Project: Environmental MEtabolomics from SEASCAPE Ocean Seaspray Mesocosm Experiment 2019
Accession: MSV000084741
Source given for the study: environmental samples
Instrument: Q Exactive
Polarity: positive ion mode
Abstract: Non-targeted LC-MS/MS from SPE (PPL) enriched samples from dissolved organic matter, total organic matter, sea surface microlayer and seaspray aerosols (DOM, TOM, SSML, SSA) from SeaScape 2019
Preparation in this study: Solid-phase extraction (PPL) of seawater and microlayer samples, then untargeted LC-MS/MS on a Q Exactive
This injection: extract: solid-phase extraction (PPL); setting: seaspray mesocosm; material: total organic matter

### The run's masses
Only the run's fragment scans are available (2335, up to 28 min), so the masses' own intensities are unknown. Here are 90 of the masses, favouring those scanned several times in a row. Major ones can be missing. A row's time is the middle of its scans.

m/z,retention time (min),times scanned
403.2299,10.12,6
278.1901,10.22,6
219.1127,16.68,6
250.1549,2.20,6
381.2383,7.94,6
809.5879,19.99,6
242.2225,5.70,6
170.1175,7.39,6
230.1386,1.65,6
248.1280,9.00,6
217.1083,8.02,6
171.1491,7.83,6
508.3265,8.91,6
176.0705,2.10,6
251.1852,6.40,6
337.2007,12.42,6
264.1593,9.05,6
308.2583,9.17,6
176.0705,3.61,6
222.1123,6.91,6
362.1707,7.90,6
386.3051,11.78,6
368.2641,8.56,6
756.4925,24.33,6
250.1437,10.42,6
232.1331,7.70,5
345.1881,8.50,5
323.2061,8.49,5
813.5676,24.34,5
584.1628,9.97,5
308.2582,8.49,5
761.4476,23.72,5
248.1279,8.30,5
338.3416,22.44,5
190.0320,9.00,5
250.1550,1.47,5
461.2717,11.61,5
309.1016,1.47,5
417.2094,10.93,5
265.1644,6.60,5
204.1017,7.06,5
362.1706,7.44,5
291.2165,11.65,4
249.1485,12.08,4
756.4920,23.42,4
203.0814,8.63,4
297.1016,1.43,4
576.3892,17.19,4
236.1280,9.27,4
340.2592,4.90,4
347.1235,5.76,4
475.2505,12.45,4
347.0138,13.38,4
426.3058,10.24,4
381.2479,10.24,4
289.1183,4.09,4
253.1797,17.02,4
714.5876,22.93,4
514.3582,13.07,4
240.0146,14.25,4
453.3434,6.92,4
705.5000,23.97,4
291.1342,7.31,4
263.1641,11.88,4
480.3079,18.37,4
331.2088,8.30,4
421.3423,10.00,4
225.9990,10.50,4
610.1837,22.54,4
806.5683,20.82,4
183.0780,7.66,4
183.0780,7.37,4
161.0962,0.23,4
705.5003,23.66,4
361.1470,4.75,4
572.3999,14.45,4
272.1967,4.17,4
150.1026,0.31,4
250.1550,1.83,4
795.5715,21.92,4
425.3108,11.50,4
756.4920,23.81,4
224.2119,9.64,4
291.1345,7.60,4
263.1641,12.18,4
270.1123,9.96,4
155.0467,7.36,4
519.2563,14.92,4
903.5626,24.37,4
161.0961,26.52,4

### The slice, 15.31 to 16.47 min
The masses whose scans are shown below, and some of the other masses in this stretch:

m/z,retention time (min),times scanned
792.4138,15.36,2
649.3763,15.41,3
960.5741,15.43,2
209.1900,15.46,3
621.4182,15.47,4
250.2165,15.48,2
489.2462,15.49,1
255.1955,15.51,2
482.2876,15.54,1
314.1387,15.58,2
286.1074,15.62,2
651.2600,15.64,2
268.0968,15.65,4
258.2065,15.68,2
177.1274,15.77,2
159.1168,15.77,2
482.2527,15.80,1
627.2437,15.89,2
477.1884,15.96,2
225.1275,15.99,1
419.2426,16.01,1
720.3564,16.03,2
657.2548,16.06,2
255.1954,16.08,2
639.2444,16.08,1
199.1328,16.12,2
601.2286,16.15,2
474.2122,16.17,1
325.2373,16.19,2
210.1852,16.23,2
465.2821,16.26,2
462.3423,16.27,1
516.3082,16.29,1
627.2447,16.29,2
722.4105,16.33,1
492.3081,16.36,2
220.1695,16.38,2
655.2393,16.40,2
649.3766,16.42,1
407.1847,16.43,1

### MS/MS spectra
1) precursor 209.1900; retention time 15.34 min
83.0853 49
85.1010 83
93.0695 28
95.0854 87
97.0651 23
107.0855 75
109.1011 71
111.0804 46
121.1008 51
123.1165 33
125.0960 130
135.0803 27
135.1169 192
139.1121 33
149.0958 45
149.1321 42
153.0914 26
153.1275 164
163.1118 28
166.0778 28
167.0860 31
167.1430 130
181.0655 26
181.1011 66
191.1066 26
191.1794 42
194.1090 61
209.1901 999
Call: Ion formula C14H25O+; adduct and structure open. Confidence 1.00.
Annotated peaks:
  83.0853 = C6H11+
  85.1010 = C6H13+
  93.0695 = C7H9+
  95.0854 = C7H11+
  97.0651 = C6H9O+
  107.0855 = C8H11+
  109.1011 = C8H13+
  111.0804 = C7H11O+ (loss of C7H14)
  121.1008 = C9H13+ (loss of C5H12O)
  123.1165 = C9H15+ (loss of C5H10O)
  125.0960 = C8H13O+ (loss of C6H12)
  135.1169 = C10H15+ (loss of C4H10O)
  139.1121 = C9H15O+ (loss of C5H10)
  149.1321 = C11H17+ (loss of C3H8O)
  153.1275 = C10H17O+ (loss of C4H8)
  167.1430 = C11H19O+ (loss of C3H6)
  191.1794 = C14H23+ (loss of H2O)
  209.1901 = C14H25O+ precursor

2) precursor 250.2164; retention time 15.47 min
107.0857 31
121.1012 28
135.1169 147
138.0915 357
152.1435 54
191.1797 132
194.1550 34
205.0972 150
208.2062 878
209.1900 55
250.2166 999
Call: Ion formula C16H28NO+; adduct and structure open. Confidence 0.99.
Annotated peaks:
  135.1169 = C10H15+
  138.0915 = C8H12NO+
  152.1435 = C10H18N+ (loss of C6H10O)
  191.1797 = C14H23+ (loss of C2H5NO)
  208.2062 = C14H26N+ (loss of C2H2O)
  209.1900 = C14H25O+ (loss of C2H3N)
  250.2166 = C16H28NO+ precursor

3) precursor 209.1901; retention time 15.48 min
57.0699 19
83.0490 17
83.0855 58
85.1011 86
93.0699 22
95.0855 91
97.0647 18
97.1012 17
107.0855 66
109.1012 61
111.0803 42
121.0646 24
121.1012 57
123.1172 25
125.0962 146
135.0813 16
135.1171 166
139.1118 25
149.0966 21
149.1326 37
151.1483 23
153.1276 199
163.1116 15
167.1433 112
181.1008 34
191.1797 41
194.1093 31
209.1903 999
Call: Ion formula C14H25O+; adduct and structure open. Confidence 1.00.
Annotated peaks:
  57.0699 = C4H9+
  83.0490 = C5H7O+
  83.0855 = C6H11+
  85.1011 = C6H13+
  93.0699 = C7H9+
  95.0855 = C7H11+
  97.0647 = C6H9O+
  97.1012 = C7H13+
  107.0855 = C8H11+
  109.1012 = C8H13+
  111.0803 = C7H11O+ (loss of C7H14)
  121.1012 = C9H13+ (loss of C5H12O)
  123.1172 = C9H15+ (loss of C5H10O)
  125.0962 = C8H13O+ (loss of C6H12)
  135.1171 = C10H15+ (loss of C4H10O)
  139.1118 = C9H15O+ (loss of C5H10)
  149.1326 = C11H17+ (loss of C3H8O)
  151.1483 = C11H19+ (loss of C3H6O)
  153.1276 = C10H17O+ (loss of C4H8)
  167.1433 = C11H19O+ (loss of C3H6)
  191.1797 = C14H23+ (loss of H2O)
  209.1903 = C14H25O+ precursor

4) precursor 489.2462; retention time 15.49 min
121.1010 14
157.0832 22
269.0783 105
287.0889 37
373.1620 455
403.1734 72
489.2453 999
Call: Ion C25H38NaO8+, likely [M+Na]+ of C25H38O8; structure open. Confidence 0.98.
Annotated peaks:
  157.0832 = C6H14NaO3+
  269.0783 = C14H14NaO4+
  287.0889 = C14H16NaO5+
  373.1620 = C19H26NaO6+
  403.1734 = C20H28NaO7+ (loss of C5H10O)
  489.2453 = C25H38NaO8+ precursor

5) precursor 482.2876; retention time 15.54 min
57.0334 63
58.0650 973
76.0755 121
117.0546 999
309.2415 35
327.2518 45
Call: Ion C22H45NO8P+, likely [M+H]+ of C22H44NO8P; structure open. Confidence 0.91.
Annotated peaks:
  57.0334 = C3H5O+
  58.0650 = C3H8N+
  76.0755 = C3H10NO+
  117.0546 = C5H9O3+
  327.2518 = C19H35O4+

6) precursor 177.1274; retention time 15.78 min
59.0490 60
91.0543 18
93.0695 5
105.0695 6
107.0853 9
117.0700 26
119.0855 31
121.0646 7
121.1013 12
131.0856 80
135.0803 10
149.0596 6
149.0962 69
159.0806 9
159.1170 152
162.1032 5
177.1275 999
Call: Ion C12H17O+, likely [M+H]+ of C12H16O; structure open. Confidence 0.82.
Annotated peaks:
  59.0490 = C3H7O+
  91.0543 = C7H7+ (loss of C5H10O)
  105.0695 = C8H9+ (loss of C4H8O)
  107.0853 = C8H11+ (loss of C4H6O)
  117.0700 = C9H9+ (loss of C3H8O)
  119.0855 = C9H11+ (loss of C3H6O)
  121.0646 = C8H9O+ (loss of C4H8)
  121.1013 = C9H13+ (loss of C3H4O)
  131.0856 = C10H11+ (loss of C2H6O)
  135.0803 = C9H11O+ (loss of C3H6)
  149.0962 = C10H13O+ (loss of C2H4)
  159.1170 = C12H15+ (loss of H2O)
  177.1275 = C12H17O+ precursor

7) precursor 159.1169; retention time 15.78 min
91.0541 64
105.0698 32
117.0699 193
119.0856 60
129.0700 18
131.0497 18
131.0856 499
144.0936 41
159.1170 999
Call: Comes out with scan 6, and together they fit one molecule, C12H16O, as [M+H]+ there and [M+H-H2O]+ here. The ion is then C12H15+.
Annotated peaks:
  91.0541 = C7H7+ (loss of C5H8)
  105.0698 = C8H9+ (loss of C4H6)
  117.0699 = C9H9+ (loss of C3H6)
  119.0856 = C9H11+ (loss of C3H4)
  131.0856 = C10H11+ (loss of C2H4)
  159.1170 = C12H15+ precursor

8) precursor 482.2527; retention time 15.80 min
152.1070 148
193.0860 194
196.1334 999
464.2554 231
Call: Low-mass fragments fit 152.1070 C9H14NO+. Tentative formulas, best first: C28H36NO6+ 0.46. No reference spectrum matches.

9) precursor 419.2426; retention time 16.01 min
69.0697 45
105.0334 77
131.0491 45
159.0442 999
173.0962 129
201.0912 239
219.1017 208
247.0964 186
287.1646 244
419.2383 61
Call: Ion formula probably C24H35O6+. Confidence 0.64.
Annotated peaks:
  69.0697 = C5H9+
  105.0334 = C7H5O+
  131.0491 = C9H7O+
  159.0442 = C10H7O2+
  173.0962 = C12H13O+
  201.0912 = C13H13O2+
  219.1017 = C13H15O3+
  247.0964 = C14H15O4+
  287.1646 = C18H23O3+
  419.2383 = C24H35O6+ precursor

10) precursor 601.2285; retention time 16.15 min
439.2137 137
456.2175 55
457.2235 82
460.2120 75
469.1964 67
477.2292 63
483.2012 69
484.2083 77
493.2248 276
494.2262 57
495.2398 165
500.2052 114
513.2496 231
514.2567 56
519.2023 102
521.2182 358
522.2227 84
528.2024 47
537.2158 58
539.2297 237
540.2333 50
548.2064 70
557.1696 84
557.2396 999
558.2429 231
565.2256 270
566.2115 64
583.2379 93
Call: Ion C32H33N4O8+, likely [M+H]+ of C32H32N4O8; structure open. Confidence 0.78.
Annotated peaks:
  456.2175 = C29H30NO4+
  457.2235 = C27H29N4O3+
  460.2120 = C28H30NO5+
  469.1964 = C25H29N2O7+
  477.2292 = C30H29N4O2+
  495.2398 = C30H31N4O3+
  513.2496 = C30H33N4O4+ (loss of C2O4)
  528.2024 = C31H30NO7+ (loss of CH3N3O)
  539.2297 = C31H31N4O5+ (loss of CH2O3)
  557.2396 = C31H33N4O6+ (loss of CO2)

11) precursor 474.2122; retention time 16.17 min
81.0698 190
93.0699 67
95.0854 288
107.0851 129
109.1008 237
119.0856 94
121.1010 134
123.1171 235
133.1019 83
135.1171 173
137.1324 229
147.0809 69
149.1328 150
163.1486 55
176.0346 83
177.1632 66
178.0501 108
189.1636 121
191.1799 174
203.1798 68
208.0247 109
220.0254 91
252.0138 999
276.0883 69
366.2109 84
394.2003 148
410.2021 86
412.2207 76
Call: Ion C25H32NO8+, likely [M+H]+ of C25H31NO8; structure open. Confidence 0.84.
Annotated peaks:
  81.0698 = C6H9+
  93.0699 = C7H9+
  95.0854 = C7H11+
  107.0851 = C8H11+
  109.1008 = C8H13+
  119.0856 = C9H11+
  121.1010 = C9H13+
  123.1171 = C9H15+
  133.1019 = C10H13+
  135.1171 = C10H15+
  137.1324 = C10H17+
  147.0809 = C10H11O+
  149.1328 = C11H17+
  163.1486 = C12H19+
  176.0346 = C9H6NO3+
  177.1632 = C13H21+
  178.0501 = C9H8NO3+
  189.1636 = C14H21+
  191.1799 = C14H23+
  203.1798 = C15H23+
  208.0247 = C9H6NO5+
  252.0138 = C10H6NO7+
  394.2003 = C24H28NO4+ (loss of CH4O4)

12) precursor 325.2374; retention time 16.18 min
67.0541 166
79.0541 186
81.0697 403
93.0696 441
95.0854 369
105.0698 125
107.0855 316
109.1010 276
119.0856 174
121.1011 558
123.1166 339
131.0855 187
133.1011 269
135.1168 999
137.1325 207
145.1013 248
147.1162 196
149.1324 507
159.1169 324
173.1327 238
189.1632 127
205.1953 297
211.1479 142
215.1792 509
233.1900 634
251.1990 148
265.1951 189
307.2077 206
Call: Likely the lipid MG 16:3 (C19H32O4, [M+H]+). Confidence 0.86.
Annotated peaks:
  67.0541 = C5H7+
  79.0541 = C6H7+
  81.0697 = C6H9+
  93.0696 = C7H9+
  95.0854 = C7H11+
  105.0698 = C8H9+
  107.0855 = C8H11+
  109.1010 = C8H13+
  119.0856 = C9H11+
  121.1011 = C9H13+
  123.1166 = C9H15+
  131.0855 = C10H11+
  133.1011 = C10H13+
  135.1168 = C10H15+
  137.1325 = C10H17+
  145.1013 = C11H13+
  147.1162 = C11H15+
  149.1324 = C11H17+
  159.1169 = C12H15+
  173.1327 = C13H17+
  189.1632 = C14H21+
  205.1953 = C15H25+
  211.1479 = C16H19+
  215.1792 = C16H23+
  233.1900 = C16H25O+ (loss of C3H8O3)

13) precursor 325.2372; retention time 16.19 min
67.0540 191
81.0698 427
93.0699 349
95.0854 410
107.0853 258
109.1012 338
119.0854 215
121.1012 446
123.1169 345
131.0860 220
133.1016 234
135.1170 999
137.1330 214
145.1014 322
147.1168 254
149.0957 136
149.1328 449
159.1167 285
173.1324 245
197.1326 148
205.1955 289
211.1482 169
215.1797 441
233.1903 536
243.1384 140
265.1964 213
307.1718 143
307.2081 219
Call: Likely the lipid MG 16:3 (C19H32O4, [M+H]+). Confidence 0.85.
Annotated peaks:
  67.0540 = C5H7+
  81.0698 = C6H9+
  93.0699 = C7H9+
  95.0854 = C7H11+
  107.0853 = C8H11+
  109.1012 = C8H13+
  119.0854 = C9H11+
  121.1012 = C9H13+
  123.1169 = C9H15+
  131.0860 = C10H11+
  133.1016 = C10H13+
  135.1170 = C10H15+
  137.1330 = C10H17+
  145.1014 = C11H13+
  147.1168 = C11H15+
  149.0957 = C10H13O+
  149.1328 = C11H17+
  159.1167 = C12H15+
  173.1324 = C13H17+
  205.1955 = C15H25+
  211.1482 = C16H19+
  215.1797 = C16H23+
  233.1903 = C16H25O+ (loss of C3H8O3)

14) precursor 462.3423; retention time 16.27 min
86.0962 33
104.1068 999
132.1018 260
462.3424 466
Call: [M+H]+ of C24H47NO7; a weak lead is LDGCC 14:0, CCCCCCCCCCCCCC(=O)OCC(O)COC(OCC[N+](C)(C)C)C(=O)[O-] or something close to it. Confidence 0.63.
Annotated peaks:
  104.1068 = C5H14NO+
  132.1018 = C6H14NO2+
  462.3424 = C24H48NO7+ precursor

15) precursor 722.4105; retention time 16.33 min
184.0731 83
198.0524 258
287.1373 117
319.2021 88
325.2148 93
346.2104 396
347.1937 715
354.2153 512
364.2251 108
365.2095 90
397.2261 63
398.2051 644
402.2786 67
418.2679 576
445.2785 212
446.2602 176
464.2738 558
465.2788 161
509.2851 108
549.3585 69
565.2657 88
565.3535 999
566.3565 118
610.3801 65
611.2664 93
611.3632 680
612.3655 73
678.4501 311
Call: Ion C37H57N5NaO8+, likely [M+Na]+ of C37H57N5O8; structure open. A better scan would help confirm this. Confidence 0.84.
Annotated peaks:
  198.0524 = C10H9NNaO2+
  346.2104 = C17H29N3NaO3+
  347.1937 = C17H28N2NaO4+
  354.2153 = C19H29N3NaO2+
  364.2251 = C22H31NNaO2+
  398.2051 = C20H29N3NaO4+
  402.2786 = C28H36NO+
  418.2679 = C21H37N3NaO4+
  446.2602 = C19H36N5O7+
  509.2851 = C26H41N2O8+
  611.3632 = C31H50N5NaO6+•

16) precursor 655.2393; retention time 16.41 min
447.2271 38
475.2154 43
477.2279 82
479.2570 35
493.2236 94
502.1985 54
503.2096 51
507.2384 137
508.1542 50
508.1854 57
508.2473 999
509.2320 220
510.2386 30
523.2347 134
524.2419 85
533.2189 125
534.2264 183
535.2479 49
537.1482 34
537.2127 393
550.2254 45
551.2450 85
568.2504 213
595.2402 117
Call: Ion formula probably C35H35N4O9+. Another ion of the same compound would help confirm this. Confidence 0.50.
Annotated peaks:
  493.2236 = C30H29N4O3+
  508.1542 = C34H22NO4+
  508.1854 = C30H26N3O5+
  508.2473 = C33H34NO4+
  523.2347 = C31H31N4O4+
  524.2419 = C33H34NO5+
  533.2189 = C32H29N4O4+
  534.2264 = C34H32NO5+

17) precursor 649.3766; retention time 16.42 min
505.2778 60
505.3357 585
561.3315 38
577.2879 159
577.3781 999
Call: Ion formula C30H58NaO13+; adduct and structure open. Another ion of the same compound would help confirm this.

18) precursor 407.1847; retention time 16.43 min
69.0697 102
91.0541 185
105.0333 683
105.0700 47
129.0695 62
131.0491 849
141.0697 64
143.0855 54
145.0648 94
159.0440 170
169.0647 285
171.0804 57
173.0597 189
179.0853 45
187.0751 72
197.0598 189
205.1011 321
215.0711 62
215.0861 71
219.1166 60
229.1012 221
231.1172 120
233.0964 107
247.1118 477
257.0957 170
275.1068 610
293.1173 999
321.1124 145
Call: Ion C25H27O5+, likely [M+H]+ of C25H26O5; structure open. Confidence 0.77.
Annotated peaks:
  69.0697 = C5H9+
  91.0541 = C7H7+
  105.0333 = C7H5O+
  105.0700 = C8H9+
  129.0695 = C10H9+
  131.0491 = C9H7O+
  141.0697 = C11H9+
  143.0855 = C11H11+
  145.0648 = C10H9O+
  159.0440 = C10H7O2+
  169.0647 = C12H9O+
  171.0804 = C12H11O+
  173.0597 = C11H9O2+
  179.0853 = C14H11+
  187.0751 = C12H11O2+
  197.0598 = C13H9O2+
  205.1011 = C16H13+
  215.0861 = C17H11+
  219.1166 = C17H15+
  229.1012 = C18H13+
  231.1172 = C18H15+
  233.0964 = C17H13O+
  247.1118 = C18H15O+
  257.0957 = C19H13O+
  275.1068 = C19H15O2+
  293.1173 = C19H17O3+
  321.1124 = C20H17O4+ (loss of C5H10O)

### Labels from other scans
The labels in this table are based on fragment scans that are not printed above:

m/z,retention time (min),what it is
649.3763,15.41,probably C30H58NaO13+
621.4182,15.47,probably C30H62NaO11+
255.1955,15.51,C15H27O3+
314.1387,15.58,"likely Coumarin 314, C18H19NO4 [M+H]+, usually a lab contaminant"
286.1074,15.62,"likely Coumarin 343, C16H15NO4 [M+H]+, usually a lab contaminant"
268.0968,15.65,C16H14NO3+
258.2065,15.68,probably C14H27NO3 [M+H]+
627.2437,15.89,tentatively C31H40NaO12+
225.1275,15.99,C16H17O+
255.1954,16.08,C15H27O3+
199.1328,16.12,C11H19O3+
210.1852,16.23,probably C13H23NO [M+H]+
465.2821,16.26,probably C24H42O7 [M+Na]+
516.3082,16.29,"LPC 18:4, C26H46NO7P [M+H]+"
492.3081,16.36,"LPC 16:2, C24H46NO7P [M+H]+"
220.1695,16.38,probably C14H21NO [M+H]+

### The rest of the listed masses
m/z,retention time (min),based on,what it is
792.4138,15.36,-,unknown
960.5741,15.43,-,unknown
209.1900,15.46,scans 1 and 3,C14H25O+
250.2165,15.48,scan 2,C16H28NO+
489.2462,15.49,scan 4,probably C25H38O8 [M+Na]+
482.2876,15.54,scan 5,probably C22H44NO8P [M+H]+
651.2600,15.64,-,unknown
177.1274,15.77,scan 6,probably C12H16O [M+H]+
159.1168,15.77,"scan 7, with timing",probably [M+H-H2O]+ of the molecule that gives 177.1274 (C12H16O)
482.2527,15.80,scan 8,unknown
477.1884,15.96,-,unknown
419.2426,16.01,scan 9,tentatively C24H35O6+
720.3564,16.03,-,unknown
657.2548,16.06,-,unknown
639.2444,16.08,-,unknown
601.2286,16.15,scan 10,probably C32H32N4O8 [M+H]+
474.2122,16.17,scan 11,probably C25H31NO8 [M+H]+
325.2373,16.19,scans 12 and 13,"likely MG 16:3, C19H32O4 [M+H]+"
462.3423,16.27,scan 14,"tentatively LDGCC 14:0 or an isomer, C24H47NO7 [M+H]+"
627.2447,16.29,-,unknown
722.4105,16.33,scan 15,probably C37H57N5O8 [M+Na]+
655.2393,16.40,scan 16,tentatively C35H35N4O9+
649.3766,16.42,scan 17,probably C30H58NaO13+
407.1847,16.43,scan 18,probably C25H26O5 [M+H]+

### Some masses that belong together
- At 15.77 min, 2 masses probably come from one molecule, C12H16O: 177.1274 [M+H]+ and 159.1168 [M+H-H2O]+.